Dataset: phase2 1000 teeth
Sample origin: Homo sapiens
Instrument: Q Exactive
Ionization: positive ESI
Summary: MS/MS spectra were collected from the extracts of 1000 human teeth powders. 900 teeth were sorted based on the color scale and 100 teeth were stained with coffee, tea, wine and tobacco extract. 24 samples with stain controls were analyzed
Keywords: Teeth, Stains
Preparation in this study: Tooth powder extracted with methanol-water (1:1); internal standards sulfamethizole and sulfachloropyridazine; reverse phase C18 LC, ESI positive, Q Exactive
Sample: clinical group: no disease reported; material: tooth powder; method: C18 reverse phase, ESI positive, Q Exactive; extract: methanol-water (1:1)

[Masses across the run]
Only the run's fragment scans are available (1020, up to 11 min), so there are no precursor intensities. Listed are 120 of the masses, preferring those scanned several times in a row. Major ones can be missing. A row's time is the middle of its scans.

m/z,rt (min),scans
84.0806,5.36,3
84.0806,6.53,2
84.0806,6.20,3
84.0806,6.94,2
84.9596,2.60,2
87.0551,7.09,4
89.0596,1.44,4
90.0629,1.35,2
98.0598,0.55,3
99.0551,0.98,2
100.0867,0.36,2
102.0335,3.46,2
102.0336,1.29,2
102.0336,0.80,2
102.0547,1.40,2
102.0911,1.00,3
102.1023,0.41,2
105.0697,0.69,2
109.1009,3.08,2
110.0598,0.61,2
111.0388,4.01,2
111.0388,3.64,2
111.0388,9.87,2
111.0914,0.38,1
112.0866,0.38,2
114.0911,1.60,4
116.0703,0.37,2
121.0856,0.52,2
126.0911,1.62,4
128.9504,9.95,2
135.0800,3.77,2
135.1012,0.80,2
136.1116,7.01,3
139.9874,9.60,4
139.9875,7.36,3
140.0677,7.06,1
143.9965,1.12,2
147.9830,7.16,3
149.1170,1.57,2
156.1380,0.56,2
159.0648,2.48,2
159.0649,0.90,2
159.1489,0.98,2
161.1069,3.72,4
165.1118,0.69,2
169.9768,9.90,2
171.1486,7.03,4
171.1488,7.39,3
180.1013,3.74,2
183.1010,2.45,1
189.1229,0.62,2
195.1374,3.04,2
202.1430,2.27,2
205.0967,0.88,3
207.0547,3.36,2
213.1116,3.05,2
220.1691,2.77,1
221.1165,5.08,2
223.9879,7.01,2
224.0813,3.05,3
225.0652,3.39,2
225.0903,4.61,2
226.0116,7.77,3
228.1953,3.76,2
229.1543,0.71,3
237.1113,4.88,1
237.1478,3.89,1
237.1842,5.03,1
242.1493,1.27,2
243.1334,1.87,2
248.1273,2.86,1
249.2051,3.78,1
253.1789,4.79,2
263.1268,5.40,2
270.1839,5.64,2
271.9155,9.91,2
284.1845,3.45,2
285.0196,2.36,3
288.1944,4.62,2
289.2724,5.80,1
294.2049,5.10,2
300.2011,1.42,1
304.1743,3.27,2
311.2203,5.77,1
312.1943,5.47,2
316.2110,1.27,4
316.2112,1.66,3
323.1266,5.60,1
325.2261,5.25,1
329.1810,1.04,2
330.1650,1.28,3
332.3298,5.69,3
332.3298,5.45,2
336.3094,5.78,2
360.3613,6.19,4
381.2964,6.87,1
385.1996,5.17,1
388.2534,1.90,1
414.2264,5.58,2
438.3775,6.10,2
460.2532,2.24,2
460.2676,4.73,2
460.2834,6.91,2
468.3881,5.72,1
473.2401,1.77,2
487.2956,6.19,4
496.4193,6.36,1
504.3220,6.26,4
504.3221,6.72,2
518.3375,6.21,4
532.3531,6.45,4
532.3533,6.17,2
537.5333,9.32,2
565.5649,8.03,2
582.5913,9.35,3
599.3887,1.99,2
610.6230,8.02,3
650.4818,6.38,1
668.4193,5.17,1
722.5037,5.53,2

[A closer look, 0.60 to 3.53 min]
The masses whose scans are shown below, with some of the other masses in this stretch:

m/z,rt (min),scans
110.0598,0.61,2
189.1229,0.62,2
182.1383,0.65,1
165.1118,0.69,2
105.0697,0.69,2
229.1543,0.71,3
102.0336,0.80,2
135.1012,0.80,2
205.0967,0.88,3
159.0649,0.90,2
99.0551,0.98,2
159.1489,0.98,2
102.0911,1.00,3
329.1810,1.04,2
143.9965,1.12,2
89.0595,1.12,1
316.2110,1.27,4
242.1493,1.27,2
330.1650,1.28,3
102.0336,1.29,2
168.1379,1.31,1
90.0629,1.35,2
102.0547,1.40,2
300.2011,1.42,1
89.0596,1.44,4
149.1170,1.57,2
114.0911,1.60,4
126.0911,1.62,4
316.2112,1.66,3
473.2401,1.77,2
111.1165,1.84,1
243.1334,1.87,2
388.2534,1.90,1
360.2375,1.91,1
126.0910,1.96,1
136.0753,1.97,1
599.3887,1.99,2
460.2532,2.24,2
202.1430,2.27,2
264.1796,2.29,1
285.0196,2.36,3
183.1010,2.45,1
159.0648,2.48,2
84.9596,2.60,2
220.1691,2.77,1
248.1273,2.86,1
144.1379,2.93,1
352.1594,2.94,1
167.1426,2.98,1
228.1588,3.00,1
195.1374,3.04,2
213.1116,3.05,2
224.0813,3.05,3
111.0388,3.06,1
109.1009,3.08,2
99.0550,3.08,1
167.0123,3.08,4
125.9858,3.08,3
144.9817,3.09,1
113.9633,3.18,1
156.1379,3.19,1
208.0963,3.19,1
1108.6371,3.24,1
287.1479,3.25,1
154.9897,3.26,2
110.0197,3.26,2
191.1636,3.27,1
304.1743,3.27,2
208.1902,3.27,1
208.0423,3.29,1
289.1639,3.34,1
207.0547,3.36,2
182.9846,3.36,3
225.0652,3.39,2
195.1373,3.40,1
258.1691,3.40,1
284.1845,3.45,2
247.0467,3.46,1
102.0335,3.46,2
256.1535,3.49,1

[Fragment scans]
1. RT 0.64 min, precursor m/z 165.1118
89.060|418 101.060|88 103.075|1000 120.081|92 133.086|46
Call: The ion is C7H17O4+. Class: Organooxygen compounds.
Peaks:
- 89.060 C4H9O2+ (loss of C3H8O2)
- 101.060 C5H9O2+
- 103.075 C5H11O2+ (loss of C2H6O2)
- 133.086 C6H13O3+ (loss of CH4O)

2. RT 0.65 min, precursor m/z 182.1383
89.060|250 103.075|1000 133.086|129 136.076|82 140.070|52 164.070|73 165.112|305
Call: [M+NH4]+ of C7H16O4, probably Triethylene glycol monomethyl ether, COCCOCCOCCO.
Structure candidates for C7H16O4 [M+NH4]+, most likely first:
- Triethylene glycol monomethyl ether, COCCOCCOCCO (0.80)
- something else (0.20)
Peaks:
- 89.060 C4H9O2+
- 103.075 C5H11O2+ (*CCOCCOC)
- 133.086 C6H13O3+
- 165.112 C7H17O4+ (loss of NH3)

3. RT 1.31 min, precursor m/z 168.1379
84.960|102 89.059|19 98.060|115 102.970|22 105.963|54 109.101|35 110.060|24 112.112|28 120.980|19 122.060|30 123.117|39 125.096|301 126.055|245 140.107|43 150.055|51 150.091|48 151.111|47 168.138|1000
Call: The ion is C10H18NO+.
Peaks:
- 98.060 C5H8NO+ (loss of C5H10)
- 109.101 C8H13+ (loss of C2H5NO)
- 110.060 C6H8NO+ (loss of C4H10)
- 112.112 C7H14N+ (loss of C3H4O)
- 123.117 C9H15+ (loss of CH3NO)
- 125.096 C8H13O+ (loss of C2H5N)
- 140.107 C8H14NO+ (loss of C2H4)
- 151.111 C10H15O+ (loss of NH3)
- 168.138 C10H18NO+ precursor

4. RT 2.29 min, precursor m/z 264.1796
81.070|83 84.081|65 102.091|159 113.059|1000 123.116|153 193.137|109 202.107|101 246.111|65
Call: Best ion formula, uncertain: C12H26NO5+.
Peaks:
- 81.070 C6H9+
- 113.059 C6H9O2+
- 123.116 C9H15+
- 202.107 C9H16NO4+

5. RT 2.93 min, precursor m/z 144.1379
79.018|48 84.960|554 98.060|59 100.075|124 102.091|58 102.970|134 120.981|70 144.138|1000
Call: The ion is C8H18NO+. This scan alone may not settle the call.

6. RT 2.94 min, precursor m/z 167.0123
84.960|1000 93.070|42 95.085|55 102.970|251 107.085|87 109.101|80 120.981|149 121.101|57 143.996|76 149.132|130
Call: Likely calcium adduct ion: CaC5H7N2O2+.

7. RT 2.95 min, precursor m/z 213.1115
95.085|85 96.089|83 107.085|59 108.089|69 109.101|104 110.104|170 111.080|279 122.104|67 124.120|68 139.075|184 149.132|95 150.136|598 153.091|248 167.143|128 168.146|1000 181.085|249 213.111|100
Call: The ion is C11H17O4+. This scan alone may not settle the call. Much of the strong signal is not assigned to this ion.

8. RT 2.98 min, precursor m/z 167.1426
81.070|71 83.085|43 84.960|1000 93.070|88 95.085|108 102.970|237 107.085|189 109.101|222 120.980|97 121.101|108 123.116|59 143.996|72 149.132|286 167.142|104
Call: The ion is C11H19O+. Much of the strong signal is not assigned to this ion.

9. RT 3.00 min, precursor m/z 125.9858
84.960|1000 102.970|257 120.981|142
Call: Likely calcium adduct ion: CaC3H4NO2+.

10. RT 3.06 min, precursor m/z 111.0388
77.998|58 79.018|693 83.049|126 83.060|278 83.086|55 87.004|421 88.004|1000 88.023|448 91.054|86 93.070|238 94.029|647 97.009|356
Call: Unassigned.

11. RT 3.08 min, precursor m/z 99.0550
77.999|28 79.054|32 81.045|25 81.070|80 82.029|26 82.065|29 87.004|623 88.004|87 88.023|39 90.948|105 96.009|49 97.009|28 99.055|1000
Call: The ion is C4H7N2O+. This scan alone may not settle the call.

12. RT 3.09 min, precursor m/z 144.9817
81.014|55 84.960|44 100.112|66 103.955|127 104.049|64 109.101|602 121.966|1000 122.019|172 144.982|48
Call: Likely inorganic or metal-containing ion.

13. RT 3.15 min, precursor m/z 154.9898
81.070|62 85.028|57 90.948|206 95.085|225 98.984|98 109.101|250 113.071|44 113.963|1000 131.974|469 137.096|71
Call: Likely iron adduct ion: FeC4H7N2O+.

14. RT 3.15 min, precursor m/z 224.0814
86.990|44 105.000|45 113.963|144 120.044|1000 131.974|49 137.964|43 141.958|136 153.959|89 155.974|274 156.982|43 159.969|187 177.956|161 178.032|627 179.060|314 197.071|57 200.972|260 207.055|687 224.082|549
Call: Tentatively phenazine-1-carboxamide, NC(=O)c1cccc2nc3ccccc3nc12 (C13H9N3O, [M+H]+). This scan alone may not settle the call.
Structure candidates for C13H9N3O [M+H]+, most likely first:
- phenazine-1-carboxamide, NC(=O)c1cccc2nc3ccccc3nc12 (0.61)
- something else (0.39)
Peaks:
- 120.044 C7H6NO+
- 179.060 C12H7N2+ (loss of CH3NO)
- 197.071 C12H9N2O+ (loss of HCN)
- 207.055 C13H7N2O+ (loss of NH3)
- 224.082 C13H10N3O+ precursor

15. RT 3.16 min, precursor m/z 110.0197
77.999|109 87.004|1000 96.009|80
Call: Likely inorganic or metal-containing ion. This scan alone may not settle the call.

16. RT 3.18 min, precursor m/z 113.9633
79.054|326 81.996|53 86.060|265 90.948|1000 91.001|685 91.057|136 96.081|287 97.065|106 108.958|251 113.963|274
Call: No confident match or formula.

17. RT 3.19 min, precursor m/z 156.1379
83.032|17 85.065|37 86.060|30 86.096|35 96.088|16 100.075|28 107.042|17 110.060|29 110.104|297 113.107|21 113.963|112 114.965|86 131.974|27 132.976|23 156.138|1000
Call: Best ion formula, uncertain: C9H18NO+.

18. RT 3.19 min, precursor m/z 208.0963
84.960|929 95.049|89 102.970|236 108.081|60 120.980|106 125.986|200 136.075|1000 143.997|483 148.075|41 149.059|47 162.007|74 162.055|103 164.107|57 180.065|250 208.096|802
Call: Ion C11H14NO3+, likely [M+H]+ of C11H13NO3; structure open.

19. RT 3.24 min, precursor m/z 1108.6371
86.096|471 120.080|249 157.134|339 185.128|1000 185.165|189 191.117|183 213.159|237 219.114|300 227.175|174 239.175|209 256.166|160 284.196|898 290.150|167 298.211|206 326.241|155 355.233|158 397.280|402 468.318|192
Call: Small ions: 157.134 C8H17N2O+, 120.080 C8H10N+, 86.096 C5H12N+. Commonly read as 120.080 (phenylalanine immonium), 86.096 (leucine or isoleucine immonium), though other structures fit.

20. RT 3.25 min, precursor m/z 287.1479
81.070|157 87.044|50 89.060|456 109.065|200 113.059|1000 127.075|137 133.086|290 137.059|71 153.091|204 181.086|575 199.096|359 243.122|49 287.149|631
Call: Best ion formula, uncertain: C14H23O6+. The call may need more than this one scan.
Structure candidates for C14H22O6 [M+H]+, most likely first:
- C=C(C)C(=O)OCCOCCOCCOC(=O)C(=C)C (0.37)
- something else (0.63)
Peaks:
- 81.070 C6H9+
- 87.044 C4H7O2+
- 89.060 C4H9O2+
- 109.065 C7H9O+
- 113.059 C6H9O2+
- 127.075 C7H11O2+
- 133.086 C6H13O3+
- 137.059 C8H9O2+
- 153.091 C9H13O2+
- 181.086 C10H13O3+
- 199.096 C10H15O4+ (loss of C4H8O2)
- 243.122 C12H19O5+ (loss of C2H4O)
- 287.149 C14H23O6+ precursor

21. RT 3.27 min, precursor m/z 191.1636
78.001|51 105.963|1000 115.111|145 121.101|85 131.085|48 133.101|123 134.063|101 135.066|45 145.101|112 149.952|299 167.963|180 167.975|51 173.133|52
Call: Small ions: 115.111 C7H15O+.

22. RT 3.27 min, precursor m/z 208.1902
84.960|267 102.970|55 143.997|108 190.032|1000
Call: Best ion formula, uncertain: C10H26NO3+. The call may need more than this one scan. Much of the strong signal is not assigned to this ion.

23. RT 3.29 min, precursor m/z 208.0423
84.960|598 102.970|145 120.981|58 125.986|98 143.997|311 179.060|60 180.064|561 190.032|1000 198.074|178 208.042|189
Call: Ion C10H10NO2S+, likely [M+H]+ of C10H9NO2S; structure open. Much of the strong signal is not assigned to this ion.

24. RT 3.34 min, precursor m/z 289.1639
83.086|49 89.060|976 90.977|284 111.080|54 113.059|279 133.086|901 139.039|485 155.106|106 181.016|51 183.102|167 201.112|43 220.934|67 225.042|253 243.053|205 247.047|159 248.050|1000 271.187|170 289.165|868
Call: Ion C14H25O6+, likely [M+H]+ of C14H24O6; structure open. Class: Carboxylic acids and derivatives. This scan alone may not settle the call.
Peaks:
- 83.086 C6H11+
- 89.060 C4H9O2+
- 111.080 C7H11O+
- 113.059 C6H9O2+
- 133.086 C6H13O3+
- 139.039 C7H7O3+
- 155.106 C9H15O2+
- 183.102 C10H15O3+
- 201.112 C10H17O4+ (loss of C4H8O2)
- 289.165 C14H25O6+ precursor

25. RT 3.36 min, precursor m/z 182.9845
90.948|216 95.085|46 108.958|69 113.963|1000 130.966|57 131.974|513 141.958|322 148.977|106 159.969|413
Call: Likely inorganic or metal-containing ion.

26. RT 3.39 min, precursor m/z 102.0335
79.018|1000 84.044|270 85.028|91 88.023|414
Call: Unknown.

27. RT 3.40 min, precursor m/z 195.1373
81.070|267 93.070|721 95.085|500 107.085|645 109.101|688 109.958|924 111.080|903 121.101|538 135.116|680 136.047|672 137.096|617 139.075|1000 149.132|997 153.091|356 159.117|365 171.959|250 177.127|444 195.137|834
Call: Ion C12H19O2+, likely [M+H]+ of C12H18O2; structure open.
Peaks:
- 81.070 C6H9+
- 93.070 C7H9+
- 95.085 C7H11+
- 107.085 C8H11+ (loss of C4H8O2)
- 109.101 C8H13+ (loss of C4H6O2)
- 111.080 C7H11O+ (loss of C5H8O)
- 121.101 C9H13+ (loss of C3H6O2)
- 135.116 C10H15+ (loss of C2H4O2)
- 137.096 C9H13O+ (loss of C3H6O)
- 139.075 C8H11O2+ (loss of C4H8)
- 149.132 C11H17+ (loss of CH2O2)
- 153.091 C9H13O2+ (loss of C3H6)
- 159.117 C12H15+ (loss of 2 H2O)
- 177.127 C12H17O+ (loss of H2O)
- 195.137 C12H19O2+ precursor

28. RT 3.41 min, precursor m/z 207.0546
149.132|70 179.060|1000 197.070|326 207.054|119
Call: [M+H-H2O]+ of C13H8N2O2, probably phenazine-1-carboxylic acid, O=C(O)c1cccc2nc3ccccc3nc12.
Structure candidates for C13H8N2O2 [M+H-H2O]+, most likely first:
- phenazine-1-carboxylic acid, O=C(O)c1cccc2nc3ccccc3nc12 (0.88)
- something else (0.12)
Peaks:
- 179.060 C12H7N2+ (loss of CO)
- 207.054 C13H7N2O+ precursor

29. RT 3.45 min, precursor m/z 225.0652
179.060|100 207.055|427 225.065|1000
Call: Appears at about the same time as scan 28, and the two masses fit one molecule, C13H8N2O2, as [M+H-H2O]+ there and [M+H]+ here. [M+H]+ of C13H8N2O2, probably phenazine-1-carboxylic acid, O=C(O)c1cccc2nc3ccccc3nc12. Class: Diazanaphthalenes.
Structure candidates for C13H8N2O2 [M+H]+, most likely first:
- phenazine-1-carboxylic acid, O=C(O)c1cccc2nc3ccccc3nc12 (0.90)
- something else (0.10)
Peaks:
- 179.060 C12H7N2+ (loss of CH2O2)
- 207.055 C13H7N2O+ (loss of H2O)
- 225.065 C13H9N2O2+ precursor

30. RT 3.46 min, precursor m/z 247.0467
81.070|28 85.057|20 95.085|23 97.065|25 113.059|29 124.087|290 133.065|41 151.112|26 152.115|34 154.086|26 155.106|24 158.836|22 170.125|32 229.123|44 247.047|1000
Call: Best ion formula, uncertain: C13H8N2NaO2+. This ion alone may not settle the call.

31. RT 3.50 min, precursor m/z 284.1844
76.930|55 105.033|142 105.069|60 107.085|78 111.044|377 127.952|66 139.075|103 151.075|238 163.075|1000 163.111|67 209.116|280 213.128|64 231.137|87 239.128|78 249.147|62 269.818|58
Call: The ion is C15H26NO4+. This scan alone may not settle the call.
Peaks:
- 105.033 C7H5O+
- 105.069 C8H9+
- 107.085 C8H11+
- 111.044 C6H7O2+
- 139.075 C8H11O2+
- 151.075 C9H11O2+
- 163.111 C11H15O+
- 209.116 C12H17O3+ (loss of C3H9NO)
- 213.128 C15H17O+
- 231.137 C15H19O2+ (loss of 2 H2O + NH3)
- 239.128 C13H19O4+ (loss of C2H7N)
- 249.147 C15H21O3+ (loss of H2O + NH3)

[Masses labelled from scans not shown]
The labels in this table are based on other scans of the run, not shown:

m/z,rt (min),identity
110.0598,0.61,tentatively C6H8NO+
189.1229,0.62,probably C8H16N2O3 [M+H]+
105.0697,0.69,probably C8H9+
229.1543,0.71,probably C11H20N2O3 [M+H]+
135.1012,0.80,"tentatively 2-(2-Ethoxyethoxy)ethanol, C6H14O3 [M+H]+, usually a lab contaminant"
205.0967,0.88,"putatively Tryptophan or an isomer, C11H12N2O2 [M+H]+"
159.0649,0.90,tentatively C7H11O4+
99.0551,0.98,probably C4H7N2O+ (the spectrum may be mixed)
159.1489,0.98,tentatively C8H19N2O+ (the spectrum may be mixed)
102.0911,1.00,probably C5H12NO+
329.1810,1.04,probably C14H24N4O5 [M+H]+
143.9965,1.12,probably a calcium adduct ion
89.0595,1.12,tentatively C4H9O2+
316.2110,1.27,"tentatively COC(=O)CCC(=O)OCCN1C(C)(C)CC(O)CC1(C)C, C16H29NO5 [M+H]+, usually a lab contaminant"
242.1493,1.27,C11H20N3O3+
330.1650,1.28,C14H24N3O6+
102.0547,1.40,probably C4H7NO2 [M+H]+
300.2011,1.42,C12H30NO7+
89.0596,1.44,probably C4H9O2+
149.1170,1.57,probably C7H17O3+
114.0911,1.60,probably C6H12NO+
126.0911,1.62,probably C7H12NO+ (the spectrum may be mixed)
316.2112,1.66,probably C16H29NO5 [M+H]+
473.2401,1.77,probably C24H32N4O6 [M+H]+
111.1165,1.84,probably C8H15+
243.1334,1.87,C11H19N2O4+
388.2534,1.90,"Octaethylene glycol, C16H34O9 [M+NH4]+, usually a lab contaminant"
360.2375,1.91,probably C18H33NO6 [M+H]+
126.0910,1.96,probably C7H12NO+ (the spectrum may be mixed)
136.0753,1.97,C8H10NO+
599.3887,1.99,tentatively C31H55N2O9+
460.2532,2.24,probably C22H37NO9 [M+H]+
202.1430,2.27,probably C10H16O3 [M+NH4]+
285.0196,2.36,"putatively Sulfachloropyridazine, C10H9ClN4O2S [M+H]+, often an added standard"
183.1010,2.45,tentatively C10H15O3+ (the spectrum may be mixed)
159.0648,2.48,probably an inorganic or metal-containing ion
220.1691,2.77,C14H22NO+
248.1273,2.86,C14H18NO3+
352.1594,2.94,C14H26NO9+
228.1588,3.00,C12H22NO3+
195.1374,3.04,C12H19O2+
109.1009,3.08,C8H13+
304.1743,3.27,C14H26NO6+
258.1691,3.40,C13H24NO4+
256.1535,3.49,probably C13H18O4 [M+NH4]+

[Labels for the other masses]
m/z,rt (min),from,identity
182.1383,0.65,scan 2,"likely Triethylene glycol monomethyl ether, C7H16O4 [M+NH4]+, usually a lab contaminant"
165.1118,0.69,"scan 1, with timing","probably [M+H]+ of the molecule that gives 182.1383 (likely Triethylene glycol monomethyl ether), usually a lab contaminant"
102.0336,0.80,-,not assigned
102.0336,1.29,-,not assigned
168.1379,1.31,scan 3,C10H18NO+
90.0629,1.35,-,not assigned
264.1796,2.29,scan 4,tentatively C12H26NO5+
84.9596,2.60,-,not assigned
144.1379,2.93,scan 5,probably C8H18NO+
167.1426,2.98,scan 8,probably C11H19O+ (the spectrum may be mixed)
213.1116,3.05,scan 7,probably C11H17O4+ (the spectrum may be mixed)
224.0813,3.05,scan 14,"tentatively phenazine-1-carboxamide, C13H9N3O [M+H]+"
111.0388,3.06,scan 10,not assigned
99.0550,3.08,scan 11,probably C4H7N2O+
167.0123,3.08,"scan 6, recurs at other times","probably a calcium adduct ion (perhaps background, or a peak's tail)"
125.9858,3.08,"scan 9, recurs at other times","probably a calcium adduct ion (perhaps background, or a peak's tail)"
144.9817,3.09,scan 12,probably an inorganic or metal-containing ion
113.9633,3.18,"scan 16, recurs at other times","not assigned (perhaps background, or a peak's tail)"
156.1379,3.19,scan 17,tentatively C9H18NO+
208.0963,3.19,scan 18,probably C11H13NO3 [M+H]+
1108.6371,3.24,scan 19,not assigned
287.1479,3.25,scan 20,tentatively C14H23O6+
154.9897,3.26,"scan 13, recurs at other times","probably an iron adduct ion (perhaps background, or a peak's tail)"
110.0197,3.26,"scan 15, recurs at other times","probably an inorganic or metal-containing ion (perhaps background, or a peak's tail)"
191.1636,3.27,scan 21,not assigned
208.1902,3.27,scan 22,tentatively C10H26NO3+ (the spectrum may be mixed)
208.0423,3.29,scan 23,probably C10H9NO2S [M+H]+ (the spectrum may be mixed)
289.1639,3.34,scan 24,probably C14H24O6 [M+H]+
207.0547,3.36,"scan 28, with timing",probably [M+H-H2O]+ of the molecule that gives 225.0652 (likely phenazine-1-carboxylic acid)
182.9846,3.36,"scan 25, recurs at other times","probably an inorganic or metal-containing ion (perhaps background, or a peak's tail)"
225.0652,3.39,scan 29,"likely phenazine-1-carboxylic acid, C13H8N2O2 [M+H]+"
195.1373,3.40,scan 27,probably C12H18O2 [M+H]+
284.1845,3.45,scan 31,probably C15H26NO4+
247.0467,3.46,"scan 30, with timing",probably [M+Na]+ of the molecule that gives 225.0652 (likely phenazine-1-carboxylic acid)
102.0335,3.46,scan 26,not assigned

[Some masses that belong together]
- At 0.65 min, 2 masses probably come from one molecule, likely Triethylene glycol monomethyl ether (C7H16O4), usually a lab contaminant: 182.1383 [M+NH4]+ and 165.1118 [M+H]+.
- At 3.39 min, 3 masses probably come from one molecule, likely phenazine-1-carboxylic acid (C13H8N2O2): 225.0652 [M+H]+, 247.0467 [M+Na]+ and 207.0547 [M+H-H2O]+.